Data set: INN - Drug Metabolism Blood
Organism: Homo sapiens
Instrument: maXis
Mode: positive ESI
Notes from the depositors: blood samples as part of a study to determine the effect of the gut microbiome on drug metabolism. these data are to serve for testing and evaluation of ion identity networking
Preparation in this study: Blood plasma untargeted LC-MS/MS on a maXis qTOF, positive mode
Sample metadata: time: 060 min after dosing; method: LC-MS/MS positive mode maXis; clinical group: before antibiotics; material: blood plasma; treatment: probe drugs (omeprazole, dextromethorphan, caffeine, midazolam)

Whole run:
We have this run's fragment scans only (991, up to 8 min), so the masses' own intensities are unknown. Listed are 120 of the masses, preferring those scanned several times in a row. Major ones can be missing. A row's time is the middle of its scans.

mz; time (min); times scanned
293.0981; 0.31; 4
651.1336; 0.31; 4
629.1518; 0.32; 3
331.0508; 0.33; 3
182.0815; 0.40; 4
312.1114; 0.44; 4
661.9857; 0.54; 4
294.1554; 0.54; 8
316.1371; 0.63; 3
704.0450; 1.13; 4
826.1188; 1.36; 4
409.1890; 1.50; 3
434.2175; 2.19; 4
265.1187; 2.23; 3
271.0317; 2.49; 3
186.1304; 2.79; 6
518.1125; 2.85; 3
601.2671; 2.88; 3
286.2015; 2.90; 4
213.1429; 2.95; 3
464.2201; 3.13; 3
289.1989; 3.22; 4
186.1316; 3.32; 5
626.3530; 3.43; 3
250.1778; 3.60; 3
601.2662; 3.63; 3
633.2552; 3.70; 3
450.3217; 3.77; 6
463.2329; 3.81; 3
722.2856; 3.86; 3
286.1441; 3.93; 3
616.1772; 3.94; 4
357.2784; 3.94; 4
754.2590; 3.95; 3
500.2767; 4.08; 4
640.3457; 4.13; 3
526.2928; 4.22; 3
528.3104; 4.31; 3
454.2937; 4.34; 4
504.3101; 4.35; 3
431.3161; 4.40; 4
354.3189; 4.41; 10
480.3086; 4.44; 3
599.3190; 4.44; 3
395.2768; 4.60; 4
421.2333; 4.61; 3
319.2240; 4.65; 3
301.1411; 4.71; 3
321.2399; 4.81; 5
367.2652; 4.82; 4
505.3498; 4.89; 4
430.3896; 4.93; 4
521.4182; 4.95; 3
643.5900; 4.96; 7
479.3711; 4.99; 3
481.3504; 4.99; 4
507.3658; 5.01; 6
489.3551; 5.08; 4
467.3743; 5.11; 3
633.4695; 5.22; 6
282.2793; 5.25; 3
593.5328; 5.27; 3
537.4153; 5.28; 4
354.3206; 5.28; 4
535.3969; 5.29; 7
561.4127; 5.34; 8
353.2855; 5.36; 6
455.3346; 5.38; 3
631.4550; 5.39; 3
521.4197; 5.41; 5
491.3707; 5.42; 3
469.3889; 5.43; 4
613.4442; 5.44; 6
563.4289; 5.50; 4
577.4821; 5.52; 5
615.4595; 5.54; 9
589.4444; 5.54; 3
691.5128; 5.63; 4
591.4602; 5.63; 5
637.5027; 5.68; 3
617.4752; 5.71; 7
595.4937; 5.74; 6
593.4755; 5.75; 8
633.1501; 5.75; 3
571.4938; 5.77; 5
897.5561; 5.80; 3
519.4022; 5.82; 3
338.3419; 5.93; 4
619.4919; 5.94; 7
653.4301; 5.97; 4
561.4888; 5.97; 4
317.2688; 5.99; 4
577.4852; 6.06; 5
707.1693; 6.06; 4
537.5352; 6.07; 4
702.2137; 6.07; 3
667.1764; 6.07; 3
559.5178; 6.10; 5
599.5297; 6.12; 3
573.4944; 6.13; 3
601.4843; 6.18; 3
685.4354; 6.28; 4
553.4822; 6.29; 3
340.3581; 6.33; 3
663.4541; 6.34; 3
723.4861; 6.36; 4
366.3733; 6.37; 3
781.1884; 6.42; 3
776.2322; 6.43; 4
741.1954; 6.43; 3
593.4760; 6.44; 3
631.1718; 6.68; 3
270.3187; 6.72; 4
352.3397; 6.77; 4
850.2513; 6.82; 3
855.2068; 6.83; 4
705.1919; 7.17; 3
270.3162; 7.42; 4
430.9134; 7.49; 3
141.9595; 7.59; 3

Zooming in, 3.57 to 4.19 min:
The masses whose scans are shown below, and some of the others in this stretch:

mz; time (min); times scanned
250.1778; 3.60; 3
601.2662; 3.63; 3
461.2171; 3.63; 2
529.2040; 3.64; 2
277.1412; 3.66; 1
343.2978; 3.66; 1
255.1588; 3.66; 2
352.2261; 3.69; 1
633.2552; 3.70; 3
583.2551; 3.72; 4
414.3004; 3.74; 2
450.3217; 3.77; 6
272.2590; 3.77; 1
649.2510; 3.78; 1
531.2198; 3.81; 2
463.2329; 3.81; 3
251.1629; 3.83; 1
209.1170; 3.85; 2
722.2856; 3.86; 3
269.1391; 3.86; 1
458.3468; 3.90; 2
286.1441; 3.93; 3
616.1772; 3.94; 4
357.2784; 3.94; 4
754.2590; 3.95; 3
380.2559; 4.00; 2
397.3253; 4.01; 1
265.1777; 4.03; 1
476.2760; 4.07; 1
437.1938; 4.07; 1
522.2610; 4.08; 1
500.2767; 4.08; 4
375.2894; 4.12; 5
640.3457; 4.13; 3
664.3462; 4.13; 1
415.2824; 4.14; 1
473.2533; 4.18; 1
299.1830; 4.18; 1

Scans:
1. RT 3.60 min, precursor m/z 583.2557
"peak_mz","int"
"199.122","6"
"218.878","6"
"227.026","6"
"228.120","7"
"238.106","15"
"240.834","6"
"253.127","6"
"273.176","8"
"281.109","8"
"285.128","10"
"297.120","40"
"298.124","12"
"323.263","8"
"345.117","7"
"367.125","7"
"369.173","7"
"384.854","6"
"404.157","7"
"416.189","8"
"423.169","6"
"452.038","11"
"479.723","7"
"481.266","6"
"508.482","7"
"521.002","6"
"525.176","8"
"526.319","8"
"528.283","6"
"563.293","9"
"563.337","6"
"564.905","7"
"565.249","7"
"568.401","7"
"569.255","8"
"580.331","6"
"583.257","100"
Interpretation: Tentative composition C33H35N4O6+. This scan alone may not settle the call.
Fragment ions: 199.122 C13H15N2+; 281.109 C20H13N2+; 285.128 C21H17O+; 367.125 C20H19N2O5+; 404.157 C23H22N3O4+; 525.176 C29H25N4O6+ (loss of C4H10); 565.249 C33H33N4O5+ (loss of H2O); 583.257 precursor

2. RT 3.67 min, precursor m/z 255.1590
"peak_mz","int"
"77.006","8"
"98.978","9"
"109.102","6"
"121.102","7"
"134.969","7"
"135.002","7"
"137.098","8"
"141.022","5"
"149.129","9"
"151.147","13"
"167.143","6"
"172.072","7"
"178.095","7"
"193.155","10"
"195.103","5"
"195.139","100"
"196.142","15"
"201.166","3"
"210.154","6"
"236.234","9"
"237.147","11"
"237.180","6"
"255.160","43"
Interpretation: Tentative composition C12H24NaO4+. This scan alone may not settle the call.
Fragment ions: 109.102 C8H13+; 121.102 C9H13+; 137.098 C9H13O+; 193.155 C11H22NaO+ (loss of CH2O3); 195.139 C12H19O2+; 237.147 C12H22NaO3+ (loss of H2O)

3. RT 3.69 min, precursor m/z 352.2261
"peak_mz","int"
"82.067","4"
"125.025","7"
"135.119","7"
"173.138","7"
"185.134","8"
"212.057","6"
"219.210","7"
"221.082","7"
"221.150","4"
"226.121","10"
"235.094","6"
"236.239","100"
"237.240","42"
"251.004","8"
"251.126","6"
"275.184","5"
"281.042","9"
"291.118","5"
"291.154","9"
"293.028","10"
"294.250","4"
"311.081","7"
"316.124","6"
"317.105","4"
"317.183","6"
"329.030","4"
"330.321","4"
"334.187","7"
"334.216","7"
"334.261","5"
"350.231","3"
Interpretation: Tentative composition C16H35NO5P+. Much of the strong signal is not assigned to this ion.

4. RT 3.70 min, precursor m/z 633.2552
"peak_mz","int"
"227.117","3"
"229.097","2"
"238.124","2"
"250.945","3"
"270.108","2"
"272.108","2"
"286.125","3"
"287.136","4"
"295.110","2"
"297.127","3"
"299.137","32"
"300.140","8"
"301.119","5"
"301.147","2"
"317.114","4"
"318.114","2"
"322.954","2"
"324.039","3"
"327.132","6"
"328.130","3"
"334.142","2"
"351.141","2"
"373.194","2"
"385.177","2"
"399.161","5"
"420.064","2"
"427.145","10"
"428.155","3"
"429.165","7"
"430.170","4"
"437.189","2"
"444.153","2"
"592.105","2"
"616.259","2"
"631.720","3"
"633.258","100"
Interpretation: Tentative composition C33H37N4O9+. This spectrum alone may not be enough to confirm it.
Fragment ions: 227.117 C14H15N2O+; 229.097 C13H13N2O2+; 238.124 C16H16NO+; 270.108 C11H16N3O5+; 318.114 C20H16NO3+; 444.153 C25H22N3O5+; 633.258 precursor

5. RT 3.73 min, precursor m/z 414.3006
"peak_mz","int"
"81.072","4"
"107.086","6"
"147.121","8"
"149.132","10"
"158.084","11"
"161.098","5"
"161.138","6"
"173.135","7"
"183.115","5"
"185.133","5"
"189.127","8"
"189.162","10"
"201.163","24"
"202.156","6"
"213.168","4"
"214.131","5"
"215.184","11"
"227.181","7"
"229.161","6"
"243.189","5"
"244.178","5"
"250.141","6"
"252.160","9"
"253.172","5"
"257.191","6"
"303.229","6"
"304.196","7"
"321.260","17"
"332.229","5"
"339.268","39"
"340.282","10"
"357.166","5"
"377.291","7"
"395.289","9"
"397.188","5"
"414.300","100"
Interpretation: The ion is C26H40NO3+. Likely class: Steroids and steroid derivatives. Possibly formed in the source.
Fragment ions: 107.086 C8H11+; 149.132 C11H17+; 161.098 C11H13O+; 183.115 C14H15+; 185.133 C14H17+; 189.127 C13H17O+; 189.162 C14H21+; 201.163 C15H21+; 227.181 C17H23+; 229.161 C16H21O+; 252.160 C14H22NO3+; 257.191 C18H25O+; 303.229 C20H31O2+; 321.260 C24H33+ (loss of C2H7NO3); 339.268 C24H35O+ (loss of C2H5NO2); 414.300 precursor

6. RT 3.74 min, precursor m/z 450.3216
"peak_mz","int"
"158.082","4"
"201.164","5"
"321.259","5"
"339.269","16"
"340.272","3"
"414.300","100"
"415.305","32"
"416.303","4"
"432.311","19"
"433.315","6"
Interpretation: Glycoursodeoxycholic acid, C26H43NO5, [M+H]+, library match (level 2). SMILES OC(=O)CNC(=O)CCC(C)C1CCC2C3C(O)CC4CC(O)CCC4(C)C3CCC12C The spectrum does not separate it from Glycohyodeoxycholic acid (CC(CCC(=O)NCC(=O)O)C1CCC2C3CC(O)C4CC(O)CCC4(C)C3CCC12C).
Fragment ions: 158.082 C7H12NO3+; 201.164 C15H21+; 321.259 C24H33+; 339.269 C24H35O+; 414.300 C26H40NO3+ (loss of 2 H2O); 432.311 C26H42NO4+ (loss of H2O)

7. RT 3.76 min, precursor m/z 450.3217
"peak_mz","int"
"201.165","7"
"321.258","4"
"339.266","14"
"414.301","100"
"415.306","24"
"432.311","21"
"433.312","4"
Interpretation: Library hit: Glycoursodeoxycholic acid; C26H43NO5; [M+H]+; CC12CCC(O)CC1CC(O)C1C2CCC2(C)C(C(C)CCC(=O)NCC(=O)O)CCC12. Alternative with the same formula: Glycohyodeoxycholic acid (CC(CCC(=O)NCC(=O)O)C1CCC2C3CC(O)C4CC(O)CCC4(C)C3CCC12C).
Fragment ions: 201.165 C15H21+; 321.258 C24H33+; 339.266 C24H35O+; 414.301 C26H40NO3+ (loss of 2 H2O); 432.311 C26H42NO4+ (loss of H2O)

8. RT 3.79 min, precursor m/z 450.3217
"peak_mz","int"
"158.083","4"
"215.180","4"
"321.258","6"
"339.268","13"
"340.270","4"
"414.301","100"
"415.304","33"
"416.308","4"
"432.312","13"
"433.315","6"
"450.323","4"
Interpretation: [M+H]+ of C26H43NO5: Glycoursodeoxycholic acid, CC(CCC(=O)NCC(=O)O)C1CCC2C3C(O)CC4CC(O)CCC4(C)C3CCC12C, or an isomer much like it.
Fragment ions: 215.180 C16H23+; 321.258 C24H33+; 339.268 C24H35O+; 414.301 C26H40NO3+ (loss of 2 H2O); 432.312 C26H42NO4+ (loss of H2O); 450.323 precursor

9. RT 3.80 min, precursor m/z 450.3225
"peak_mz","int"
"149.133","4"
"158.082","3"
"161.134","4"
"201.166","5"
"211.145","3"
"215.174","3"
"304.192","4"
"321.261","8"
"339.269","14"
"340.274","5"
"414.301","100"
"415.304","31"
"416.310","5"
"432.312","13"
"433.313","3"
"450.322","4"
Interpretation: C26H43NO5, [M+H]+: Glycoursodeoxycholic acid or an isomer (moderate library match). CC12CCC3C(C(O)CC4CC(O)CCC43C)C1CCC2C(C)CCC(=O)NCC(=O)O The isomer glycodeoxycholic acid (CC(CCC(=O)NCC(=O)O)C1CCC2C3CCC4CC(O)CCC4(C)C3CC(O)C12C) fits about as well.
Fragment ions: 158.082 C7H12NO3+; 161.134 C12H17+; 201.166 C15H21+; 304.192 C18H26NO3+; 339.269 C24H35O+; 414.301 C26H40NO3+ (loss of 2 H2O); 432.312 C26H42NO4+ (loss of H2O); 450.322 precursor

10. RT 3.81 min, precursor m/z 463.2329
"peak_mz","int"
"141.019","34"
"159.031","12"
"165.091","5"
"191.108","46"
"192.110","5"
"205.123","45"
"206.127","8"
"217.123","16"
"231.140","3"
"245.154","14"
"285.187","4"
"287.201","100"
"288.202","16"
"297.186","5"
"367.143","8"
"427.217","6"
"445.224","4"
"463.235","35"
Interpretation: The ion is C25H35O8+.
Fragment ions: 141.019 C6H5O4+; 159.031 C6H7O5+; 165.091 C10H13O2+; 191.108 C12H15O2+; 205.123 C13H17O2+; 217.123 C14H17O2+; 245.154 C16H21O2+; 285.187 C19H25O2+; 287.201 C19H27O2+; 297.186 C20H25O2+; 367.143 C18H23O8+ (loss of C7H12); 445.224 C25H33O7+ (loss of H2O); 463.235 precursor

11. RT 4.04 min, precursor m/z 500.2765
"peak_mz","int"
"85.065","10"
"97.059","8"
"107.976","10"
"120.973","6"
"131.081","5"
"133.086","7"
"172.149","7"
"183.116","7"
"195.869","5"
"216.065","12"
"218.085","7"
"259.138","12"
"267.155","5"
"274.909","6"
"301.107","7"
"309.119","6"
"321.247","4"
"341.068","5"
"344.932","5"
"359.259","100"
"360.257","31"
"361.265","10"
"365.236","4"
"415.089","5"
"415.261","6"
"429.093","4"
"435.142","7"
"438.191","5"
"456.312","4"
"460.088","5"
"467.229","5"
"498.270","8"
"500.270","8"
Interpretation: Fragments are those of a lysophosphatidylethanolamine. Mass fits LPE 20:5, C25H42NO7P, as [M+H]+.
Fragment ions: 85.065 C5H9O+; 359.259 C23H35O3+; 415.261 C22H40O5P+ (loss of C3H3NO2)

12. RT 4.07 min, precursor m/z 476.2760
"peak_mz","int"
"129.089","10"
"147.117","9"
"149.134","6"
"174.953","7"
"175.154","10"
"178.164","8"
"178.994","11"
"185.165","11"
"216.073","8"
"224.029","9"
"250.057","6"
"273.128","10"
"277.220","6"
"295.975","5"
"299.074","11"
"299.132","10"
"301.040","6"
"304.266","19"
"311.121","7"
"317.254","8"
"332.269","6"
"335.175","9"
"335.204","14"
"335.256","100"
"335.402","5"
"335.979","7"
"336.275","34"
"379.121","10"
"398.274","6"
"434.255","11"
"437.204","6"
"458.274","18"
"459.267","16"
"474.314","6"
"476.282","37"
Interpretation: lysophosphatidylethanolamine; LPE 18:3; C23H42NO7P; [M+H]+.
Fragment ions: 129.089 C7H13O2+; 147.117 C11H15+; 149.134 C11H17+; 224.029 C6H11NO6P+; 277.220 C18H29O2+; 304.266 C20H34NO+; 335.256 C21H35O3+; 476.282 precursor

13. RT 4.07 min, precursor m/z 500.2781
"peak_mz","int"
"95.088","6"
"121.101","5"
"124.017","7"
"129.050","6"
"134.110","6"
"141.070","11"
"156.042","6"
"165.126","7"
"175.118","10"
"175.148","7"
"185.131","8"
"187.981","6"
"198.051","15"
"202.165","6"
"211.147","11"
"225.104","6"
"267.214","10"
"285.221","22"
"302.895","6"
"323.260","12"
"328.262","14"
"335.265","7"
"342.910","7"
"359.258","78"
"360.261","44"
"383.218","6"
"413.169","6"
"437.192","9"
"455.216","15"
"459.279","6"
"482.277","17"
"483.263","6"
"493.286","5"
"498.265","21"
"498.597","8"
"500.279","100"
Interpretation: lysophosphatidylethanolamine; LPE 20:5; C25H42NO7P; [M+H]+.
Fragment ions: 121.101 C9H13+; 141.070 C11H9+; 156.042 C3H11NO4P+; 165.126 C11H17O+; 175.148 C13H19+; 185.131 C14H17+; 198.051 C5H13NO5P+; 267.214 C20H27+; 285.221 C20H29O+; 328.262 C22H34NO+; 359.258 C23H35O3+; 413.169 C20H30O7P+ (loss of C5H13N); 455.216 C23H36O7P+ (loss of C2H7N); 500.279 precursor

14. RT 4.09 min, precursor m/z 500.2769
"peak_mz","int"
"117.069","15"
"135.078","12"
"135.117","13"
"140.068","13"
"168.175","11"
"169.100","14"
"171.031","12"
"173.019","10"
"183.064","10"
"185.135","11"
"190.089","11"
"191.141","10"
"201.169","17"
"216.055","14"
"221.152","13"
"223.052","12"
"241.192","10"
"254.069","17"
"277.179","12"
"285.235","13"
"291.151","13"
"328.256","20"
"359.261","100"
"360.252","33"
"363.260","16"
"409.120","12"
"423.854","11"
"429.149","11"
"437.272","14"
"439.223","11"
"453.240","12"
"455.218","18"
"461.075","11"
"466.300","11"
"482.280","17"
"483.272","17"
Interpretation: [M+H]+ of LPE 20:5, C25H42NO7P (rule-based lipid annotation).
Fragment ions: 117.069 C9H9+; 135.117 C10H15+; 168.175 C11H22N+; 183.064 C9H11O4+; 191.141 C13H19O+; 221.152 C14H21O2+; 277.179 C17H25O3+; 359.261 C23H35O3+; 360.252 C22H34NO3+; 439.223 C23H36O6P+ (loss of C2H7NO); 453.240 C24H38O6P+ (loss of CH5NO); 455.218 C23H36O7P+ (loss of C2H7N)

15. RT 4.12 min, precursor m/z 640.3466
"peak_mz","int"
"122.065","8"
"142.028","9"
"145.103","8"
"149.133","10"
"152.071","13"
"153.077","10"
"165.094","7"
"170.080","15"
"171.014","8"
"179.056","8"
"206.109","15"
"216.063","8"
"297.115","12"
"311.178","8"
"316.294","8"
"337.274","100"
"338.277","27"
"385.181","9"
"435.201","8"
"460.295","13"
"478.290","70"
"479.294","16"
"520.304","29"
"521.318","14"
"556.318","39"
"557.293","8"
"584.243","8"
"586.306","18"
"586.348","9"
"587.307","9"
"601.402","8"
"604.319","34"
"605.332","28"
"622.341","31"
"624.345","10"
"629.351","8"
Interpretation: Precursor loses H2O to 622.341, C6H10O5 to 478.290. No formula scored well. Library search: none.

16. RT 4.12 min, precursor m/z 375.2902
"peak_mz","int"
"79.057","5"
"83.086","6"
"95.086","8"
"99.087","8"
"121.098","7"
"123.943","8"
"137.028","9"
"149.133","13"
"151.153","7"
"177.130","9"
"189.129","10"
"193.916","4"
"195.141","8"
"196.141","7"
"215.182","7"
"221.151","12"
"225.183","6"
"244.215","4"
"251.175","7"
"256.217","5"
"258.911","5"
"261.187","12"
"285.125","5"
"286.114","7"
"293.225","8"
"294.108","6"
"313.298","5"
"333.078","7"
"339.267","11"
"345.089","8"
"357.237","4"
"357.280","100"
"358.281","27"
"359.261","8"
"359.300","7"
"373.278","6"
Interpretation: The ion is C24H39O3+.
Fragment ions: 83.086 C6H11+; 95.086 C7H11+; 149.133 C11H17+; 189.129 C13H17O+; 221.151 C14H21O2+; 225.183 C14H25O2+; 261.187 C17H25O2+; 293.225 C22H29+; 339.267 C24H35O+ (loss of 2 H2O); 357.280 C24H37O2+ (loss of H2O); 359.261 C23H35O3+ (loss of CH4)

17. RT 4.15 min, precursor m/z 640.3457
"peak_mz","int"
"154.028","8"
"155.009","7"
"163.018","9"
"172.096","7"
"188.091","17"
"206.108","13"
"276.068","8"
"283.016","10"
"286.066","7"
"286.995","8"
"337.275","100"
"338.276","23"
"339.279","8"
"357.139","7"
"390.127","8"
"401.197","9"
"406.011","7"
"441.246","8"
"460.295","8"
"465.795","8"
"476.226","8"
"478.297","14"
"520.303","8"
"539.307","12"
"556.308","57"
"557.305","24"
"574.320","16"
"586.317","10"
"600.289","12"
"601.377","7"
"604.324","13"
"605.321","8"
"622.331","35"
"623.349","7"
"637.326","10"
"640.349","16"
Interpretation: Precursor loses H2O to 622.331, 2 H2O to 604.324, C6H10O5 to 478.297. No formula scored well. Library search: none.

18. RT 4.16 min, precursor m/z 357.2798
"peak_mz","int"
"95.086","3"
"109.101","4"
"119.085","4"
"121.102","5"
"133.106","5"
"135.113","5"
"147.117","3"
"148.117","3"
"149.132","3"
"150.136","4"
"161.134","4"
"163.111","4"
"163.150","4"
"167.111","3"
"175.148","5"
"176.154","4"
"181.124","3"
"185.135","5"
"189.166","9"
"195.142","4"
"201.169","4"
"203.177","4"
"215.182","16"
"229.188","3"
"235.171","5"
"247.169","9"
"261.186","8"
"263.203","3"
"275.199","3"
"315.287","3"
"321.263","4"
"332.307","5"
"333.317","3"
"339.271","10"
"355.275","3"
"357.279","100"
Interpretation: The ion is C24H37O2+.

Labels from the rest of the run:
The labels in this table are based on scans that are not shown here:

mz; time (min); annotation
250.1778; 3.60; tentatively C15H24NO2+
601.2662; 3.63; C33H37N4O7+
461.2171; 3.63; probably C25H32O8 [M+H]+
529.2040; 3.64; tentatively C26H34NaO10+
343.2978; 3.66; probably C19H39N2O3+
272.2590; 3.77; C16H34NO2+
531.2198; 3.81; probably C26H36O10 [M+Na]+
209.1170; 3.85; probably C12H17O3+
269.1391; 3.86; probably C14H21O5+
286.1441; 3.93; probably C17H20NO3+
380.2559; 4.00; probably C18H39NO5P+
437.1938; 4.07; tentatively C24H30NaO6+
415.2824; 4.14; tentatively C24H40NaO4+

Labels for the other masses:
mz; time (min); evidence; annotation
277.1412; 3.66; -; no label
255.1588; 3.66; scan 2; tentatively C12H24NaO4+
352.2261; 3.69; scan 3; tentatively C16H35NO5P+ (the spectrum may be mixed)
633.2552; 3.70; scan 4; tentatively C33H37N4O9+
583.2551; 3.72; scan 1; tentatively C33H35N4O6+
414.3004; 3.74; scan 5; C26H40NO3+
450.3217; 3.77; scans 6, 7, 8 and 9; putatively Glycoursodeoxycholic acid or an isomer, C26H43NO5 [M+H]+
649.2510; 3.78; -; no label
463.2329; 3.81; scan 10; C25H35O8+
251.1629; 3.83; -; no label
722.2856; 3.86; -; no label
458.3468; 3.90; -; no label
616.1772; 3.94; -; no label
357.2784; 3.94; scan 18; probably C24H37O2+
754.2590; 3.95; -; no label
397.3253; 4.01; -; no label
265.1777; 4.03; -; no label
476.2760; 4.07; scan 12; LPE 18:3, C23H42NO7P [M+H]+
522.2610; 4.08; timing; probably [M+Na]+ of the molecule that gives 500.2767 (LPE 20:5)
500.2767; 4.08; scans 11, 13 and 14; LPE 20:5, C25H42NO7P [M+H]+
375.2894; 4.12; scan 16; C24H39O3+
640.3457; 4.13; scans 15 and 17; no label
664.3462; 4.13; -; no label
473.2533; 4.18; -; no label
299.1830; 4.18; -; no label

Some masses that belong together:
- At 4.08 min, 2 masses probably come from one molecule, LPE 20:5 (C25H42NO7P): 500.2767 [M+H]+ and 522.2610 [M+Na]+.